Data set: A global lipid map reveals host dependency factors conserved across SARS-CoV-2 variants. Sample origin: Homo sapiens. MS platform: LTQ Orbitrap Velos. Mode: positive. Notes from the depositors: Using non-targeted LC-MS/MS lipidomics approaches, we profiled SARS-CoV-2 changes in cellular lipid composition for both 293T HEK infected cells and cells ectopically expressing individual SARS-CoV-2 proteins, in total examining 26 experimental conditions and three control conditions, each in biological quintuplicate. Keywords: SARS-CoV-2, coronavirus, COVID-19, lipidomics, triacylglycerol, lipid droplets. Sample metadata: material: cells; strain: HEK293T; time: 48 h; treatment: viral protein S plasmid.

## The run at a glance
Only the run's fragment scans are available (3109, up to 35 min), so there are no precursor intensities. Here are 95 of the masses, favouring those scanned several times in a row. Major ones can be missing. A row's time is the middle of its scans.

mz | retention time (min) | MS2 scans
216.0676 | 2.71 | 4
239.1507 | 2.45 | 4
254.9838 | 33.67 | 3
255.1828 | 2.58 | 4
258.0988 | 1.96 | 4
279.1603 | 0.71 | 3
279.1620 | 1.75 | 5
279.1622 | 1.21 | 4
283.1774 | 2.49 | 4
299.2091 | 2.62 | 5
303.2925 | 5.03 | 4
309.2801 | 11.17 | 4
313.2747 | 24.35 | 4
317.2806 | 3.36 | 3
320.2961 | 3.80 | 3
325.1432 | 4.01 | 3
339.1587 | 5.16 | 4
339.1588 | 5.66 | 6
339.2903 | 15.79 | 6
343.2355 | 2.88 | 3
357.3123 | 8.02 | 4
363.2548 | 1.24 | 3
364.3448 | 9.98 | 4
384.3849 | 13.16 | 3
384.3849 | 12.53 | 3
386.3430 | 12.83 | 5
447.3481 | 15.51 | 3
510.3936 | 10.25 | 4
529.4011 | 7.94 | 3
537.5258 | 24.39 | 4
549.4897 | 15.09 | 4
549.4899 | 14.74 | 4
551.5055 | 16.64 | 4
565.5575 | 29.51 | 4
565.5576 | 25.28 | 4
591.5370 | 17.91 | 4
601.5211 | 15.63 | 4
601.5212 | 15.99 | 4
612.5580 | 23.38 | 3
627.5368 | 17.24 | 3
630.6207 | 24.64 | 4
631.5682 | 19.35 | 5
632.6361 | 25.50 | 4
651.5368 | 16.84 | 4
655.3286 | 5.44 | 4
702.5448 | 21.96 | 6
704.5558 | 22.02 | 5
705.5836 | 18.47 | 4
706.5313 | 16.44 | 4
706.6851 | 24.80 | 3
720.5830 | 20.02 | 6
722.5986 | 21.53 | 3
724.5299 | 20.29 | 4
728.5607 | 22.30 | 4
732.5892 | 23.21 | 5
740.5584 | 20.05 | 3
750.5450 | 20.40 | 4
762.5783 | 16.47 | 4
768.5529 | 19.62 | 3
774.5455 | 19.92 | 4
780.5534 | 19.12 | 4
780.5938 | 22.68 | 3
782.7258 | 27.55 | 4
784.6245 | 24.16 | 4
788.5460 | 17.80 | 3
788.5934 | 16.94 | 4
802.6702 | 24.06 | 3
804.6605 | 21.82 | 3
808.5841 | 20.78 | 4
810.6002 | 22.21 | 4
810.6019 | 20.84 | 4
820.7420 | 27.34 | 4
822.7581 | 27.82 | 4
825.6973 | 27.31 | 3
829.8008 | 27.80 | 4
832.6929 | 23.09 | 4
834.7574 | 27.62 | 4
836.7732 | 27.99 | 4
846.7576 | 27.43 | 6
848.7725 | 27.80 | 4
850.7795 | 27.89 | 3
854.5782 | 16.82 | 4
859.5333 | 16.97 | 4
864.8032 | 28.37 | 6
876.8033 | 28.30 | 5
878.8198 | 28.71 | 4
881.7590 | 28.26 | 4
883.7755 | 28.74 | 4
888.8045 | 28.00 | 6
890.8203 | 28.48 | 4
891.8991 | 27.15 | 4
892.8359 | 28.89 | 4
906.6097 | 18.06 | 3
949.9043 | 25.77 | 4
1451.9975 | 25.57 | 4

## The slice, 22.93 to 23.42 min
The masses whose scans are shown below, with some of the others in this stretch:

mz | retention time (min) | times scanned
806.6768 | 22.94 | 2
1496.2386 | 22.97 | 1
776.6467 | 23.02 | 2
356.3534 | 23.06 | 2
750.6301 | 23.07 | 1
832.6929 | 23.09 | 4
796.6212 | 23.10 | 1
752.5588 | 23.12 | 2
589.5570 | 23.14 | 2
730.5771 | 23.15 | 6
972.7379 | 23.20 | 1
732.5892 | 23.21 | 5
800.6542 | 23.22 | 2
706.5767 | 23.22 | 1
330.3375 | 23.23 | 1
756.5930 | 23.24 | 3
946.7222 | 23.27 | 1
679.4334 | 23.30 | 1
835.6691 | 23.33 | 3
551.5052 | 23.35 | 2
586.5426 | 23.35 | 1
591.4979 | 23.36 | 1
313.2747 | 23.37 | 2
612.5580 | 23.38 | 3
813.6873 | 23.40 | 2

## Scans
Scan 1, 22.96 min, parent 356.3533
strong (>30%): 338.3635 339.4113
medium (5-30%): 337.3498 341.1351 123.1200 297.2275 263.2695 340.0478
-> Ion formula probably C22H46NO2+. Some main peaks are unassigned, so the spectrum may be mixed.

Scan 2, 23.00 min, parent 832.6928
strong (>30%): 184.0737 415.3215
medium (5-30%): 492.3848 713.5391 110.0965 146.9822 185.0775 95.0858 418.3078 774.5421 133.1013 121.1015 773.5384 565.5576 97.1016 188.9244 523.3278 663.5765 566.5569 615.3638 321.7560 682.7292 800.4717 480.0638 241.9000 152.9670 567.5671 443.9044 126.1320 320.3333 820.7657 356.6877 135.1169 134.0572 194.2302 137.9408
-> Fragments with one fitting formula: 135.1169 C10H15+, 133.1013 C10H13+, 121.1015 C9H13+, 110.0965 C7H12N+, 97.1016 C7H13+, 95.0858 C7H11+. Formula: undetermined. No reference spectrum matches.

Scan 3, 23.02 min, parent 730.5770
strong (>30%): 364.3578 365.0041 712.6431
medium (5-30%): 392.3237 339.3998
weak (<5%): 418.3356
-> Ion formula probably C41H81NO7P+.

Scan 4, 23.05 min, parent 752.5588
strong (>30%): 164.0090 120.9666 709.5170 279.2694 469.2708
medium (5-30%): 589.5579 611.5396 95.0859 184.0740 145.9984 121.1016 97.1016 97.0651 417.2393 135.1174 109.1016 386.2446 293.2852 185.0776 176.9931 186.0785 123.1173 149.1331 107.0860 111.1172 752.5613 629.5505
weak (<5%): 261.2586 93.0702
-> Ion formula probably C41H80NNaO7P+. (p = 0.90). Class: Glycerophospholipids. A better scan would help confirm this.
Fragment ions:
m/z 93.0702 C7H9+
m/z 95.0859 C7H11+
m/z 97.0651 C6H9O+
m/z 97.1016 C7H13+
m/z 107.0860 C8H11+
m/z 109.1016 C8H13+
m/z 111.1172 C8H15+
m/z 121.1016 C9H13+
m/z 123.1173 C9H15+
m/z 135.1174 C10H15+
m/z 145.9984 C2H6NNaO3P+
m/z 149.1331 C11H17+
m/z 164.0090 C2H8NNaO4P+
m/z 176.9931 C3H7NaO5P+
m/z 261.2586 C19H33+
m/z 279.2694 C19H35O+
m/z 293.2852 C20H37O+
m/z 386.2446 C18H38NNaO4P+
m/z 417.2393 C19H39NaO6P+
m/z 469.2708 C23H43NaO6P+
m/z 589.5579 C39H73O3+
m/z 611.5396 C39H72NaO3+
m/z 629.5505 C39H74NaO4+
m/z 709.5170 C39H75NaO7P+
m/z 752.5613 C41H80NNaO7P+ precursor

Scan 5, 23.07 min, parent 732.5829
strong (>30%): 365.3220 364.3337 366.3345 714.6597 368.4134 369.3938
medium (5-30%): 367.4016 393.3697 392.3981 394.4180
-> Ion formula probably C41H81NO7P+. What was isolated is the M+2 isotope of that ion.

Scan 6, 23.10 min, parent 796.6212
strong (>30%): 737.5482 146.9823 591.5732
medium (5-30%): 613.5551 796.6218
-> Ion formula probably C44H88NNaO7P+. (p = 0.80). Class: Glycerophospholipids.
Fragment ions:
m/z 146.9823 C2H5NaO4P+
m/z 591.5732 C39H75O3+
m/z 613.5551 C39H74NaO3+
m/z 737.5482 C41H79NaO7P+
m/z 796.6218 C44H88NNaO7P+ precursor

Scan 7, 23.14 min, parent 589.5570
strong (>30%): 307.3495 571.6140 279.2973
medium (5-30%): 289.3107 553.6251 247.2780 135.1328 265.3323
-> Ion formula probably C39H73O3+. A better scan would help confirm this. Some main peaks are unassigned, so the spectrum may be mixed.

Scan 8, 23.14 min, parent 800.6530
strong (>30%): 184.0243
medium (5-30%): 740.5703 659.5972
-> Ion formula probably C46H91NO7P+. A better scan would help confirm this.

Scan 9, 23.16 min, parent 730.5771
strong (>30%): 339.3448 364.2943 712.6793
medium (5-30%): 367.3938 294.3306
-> The ion is C41H81NO7P+. A better scan would help confirm this. Some main peaks are unassigned, so the spectrum may be mixed.

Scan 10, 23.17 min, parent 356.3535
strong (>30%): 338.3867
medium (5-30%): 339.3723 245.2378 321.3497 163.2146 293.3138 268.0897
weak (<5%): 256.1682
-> Ion formula probably C22H46NO2+. Some main peaks are unassigned, so the spectrum may be mixed.

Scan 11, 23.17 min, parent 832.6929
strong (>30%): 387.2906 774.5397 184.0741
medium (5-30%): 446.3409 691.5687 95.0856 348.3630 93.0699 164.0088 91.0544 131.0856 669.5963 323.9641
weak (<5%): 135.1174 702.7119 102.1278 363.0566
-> Fragments with one fitting formula: 131.0856 C10H11+, 95.0856 C7H11+, 93.0699 C7H9+, 91.0544 C7H7+. Formula: undetermined. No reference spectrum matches.

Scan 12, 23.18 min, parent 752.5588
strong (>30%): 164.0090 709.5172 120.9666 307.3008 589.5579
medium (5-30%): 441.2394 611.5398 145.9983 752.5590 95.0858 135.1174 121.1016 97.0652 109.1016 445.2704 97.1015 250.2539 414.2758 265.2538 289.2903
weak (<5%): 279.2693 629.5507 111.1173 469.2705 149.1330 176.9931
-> C41H80NNaO7P+; most likely C41H80NO7P as [M+Na]+. No structure assigned. (p = 0.84). Class: Glycerophospholipids. A better scan would help confirm this.
Fragment ions:
m/z 95.0858 C7H11+
m/z 97.0652 C6H9O+
m/z 97.1015 C7H13+
m/z 109.1016 C8H13+
m/z 111.1173 C8H15+
m/z 121.1016 C9H13+
m/z 135.1174 C10H15+
m/z 145.9983 C2H6NNaO3P+
m/z 149.1330 C11H17+
m/z 164.0090 C2H8NNaO4P+
m/z 176.9931 C3H7NaO5P+
m/z 250.2539 C17H32N+
m/z 265.2538 C18H33O+
m/z 279.2693 C19H35O+
m/z 289.2903 C21H37+
m/z 307.3008 C21H39O+
m/z 414.2758 C20H42NNaO4P+
m/z 441.2394 C21H39NaO6P+
m/z 445.2704 C21H43NaO6P+
m/z 469.2705 C23H43NaO6P+
m/z 589.5579 C39H73O3+
m/z 611.5398 C39H72NaO3+
m/z 629.5507 C39H74NaO4+
m/z 709.5172 C39H75NaO7P+
m/z 752.5590 C41H80NNaO7P+ precursor

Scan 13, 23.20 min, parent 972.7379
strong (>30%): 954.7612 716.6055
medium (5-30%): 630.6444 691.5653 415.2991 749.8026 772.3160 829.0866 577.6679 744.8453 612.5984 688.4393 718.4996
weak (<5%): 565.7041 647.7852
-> Ion formula probably C54H102NO13+. A better scan would help confirm this.

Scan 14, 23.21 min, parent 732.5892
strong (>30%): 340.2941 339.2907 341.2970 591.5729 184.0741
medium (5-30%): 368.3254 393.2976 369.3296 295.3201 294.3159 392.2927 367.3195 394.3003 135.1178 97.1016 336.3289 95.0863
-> Ion formula probably C41H83NO7P+. (p = 0.81). Class: Glycerophospholipids.
Fragment ions:
m/z 95.0863 C7H11+
m/z 97.1016 C7H13+
m/z 135.1178 C10H15+
m/z 184.0741 C5H15NO4P+
m/z 294.3159 C20H40N+
m/z 339.2907 C21H39O3+
m/z 392.2927 C20H43NO4P+
m/z 591.5729 C39H75O3+

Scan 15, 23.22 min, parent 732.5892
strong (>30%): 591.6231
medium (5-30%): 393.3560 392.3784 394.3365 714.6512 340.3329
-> Ion formula probably C41H83NO7P+. A better scan would help confirm this.

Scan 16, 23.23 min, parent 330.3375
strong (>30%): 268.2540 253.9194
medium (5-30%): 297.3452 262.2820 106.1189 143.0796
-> Ion formula probably C20H44NO2+. Some main peaks are unassigned, so the spectrum may be mixed.

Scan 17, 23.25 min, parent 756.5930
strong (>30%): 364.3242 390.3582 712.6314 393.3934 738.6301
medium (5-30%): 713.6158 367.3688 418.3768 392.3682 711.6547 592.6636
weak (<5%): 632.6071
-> Ion formula probably C43H83NO7P+. A better scan would help confirm this.

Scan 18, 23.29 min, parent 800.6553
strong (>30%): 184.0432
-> Ion formula probably C46H91NO7P+. A better scan would help confirm this.

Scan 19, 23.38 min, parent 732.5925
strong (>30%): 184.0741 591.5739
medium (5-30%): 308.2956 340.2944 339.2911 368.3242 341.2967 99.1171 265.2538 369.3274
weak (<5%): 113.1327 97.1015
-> Ion formula probably C41H83NO7P+. (p = 0.81). Class: Glycerophospholipids.
Fragment ions:
m/z 97.1015 C7H13+
m/z 99.1171 C7H15+
m/z 113.1327 C8H17+
m/z 184.0741 C5H15NO4P+
m/z 265.2538 C18H33O+
m/z 308.2956 C20H38NO+
m/z 339.2911 C21H39O3+
m/z 591.5739 C39H75O3+

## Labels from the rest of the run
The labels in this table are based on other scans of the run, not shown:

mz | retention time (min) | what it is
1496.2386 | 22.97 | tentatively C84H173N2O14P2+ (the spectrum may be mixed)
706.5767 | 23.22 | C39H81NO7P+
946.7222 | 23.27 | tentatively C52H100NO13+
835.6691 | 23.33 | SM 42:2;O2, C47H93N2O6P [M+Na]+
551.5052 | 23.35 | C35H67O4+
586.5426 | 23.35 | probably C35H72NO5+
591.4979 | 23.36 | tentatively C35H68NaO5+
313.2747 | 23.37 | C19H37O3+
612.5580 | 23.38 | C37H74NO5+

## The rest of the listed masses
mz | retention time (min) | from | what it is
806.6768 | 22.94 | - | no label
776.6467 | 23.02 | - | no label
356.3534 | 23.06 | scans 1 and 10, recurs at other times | tentatively C22H46NO2+ (the spectrum may be mixed) (perhaps background, or a peak's tail)
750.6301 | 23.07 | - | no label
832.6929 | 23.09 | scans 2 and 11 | no label
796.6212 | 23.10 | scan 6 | tentatively C44H88NNaO7P+
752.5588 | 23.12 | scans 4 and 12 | probably C41H80NO7P [M+Na]+
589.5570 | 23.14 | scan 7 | tentatively C39H73O3+ (the spectrum may be mixed)
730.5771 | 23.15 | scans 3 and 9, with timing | probably [M+H]+ of the molecule that gives 752.5588 (C41H80NO7P)
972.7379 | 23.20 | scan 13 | tentatively C54H102NO13+
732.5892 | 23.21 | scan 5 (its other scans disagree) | perhaps an isotope peak of C41H81NO7P+
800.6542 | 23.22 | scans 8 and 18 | tentatively C46H91NO7P+
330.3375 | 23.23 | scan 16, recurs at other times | tentatively C20H44NO2+ (the spectrum may be mixed) (perhaps background, or a peak's tail)
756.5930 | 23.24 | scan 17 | tentatively C43H83NO7P+
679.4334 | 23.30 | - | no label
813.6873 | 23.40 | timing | probably [M+H]+ of the molecule that gives 835.6691 (SM 42:2;O2)

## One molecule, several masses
- At 23.12 min, 2 masses probably come from one molecule, C41H80NO7P: 752.5588 [M+Na]+ and 730.5771 [M+H]+.
- At 23.33 min, 2 masses probably come from one molecule, SM 42:2;O2 (C47H93N2O6P): 835.6691 [M+Na]+ and 813.6873 [M+H]+.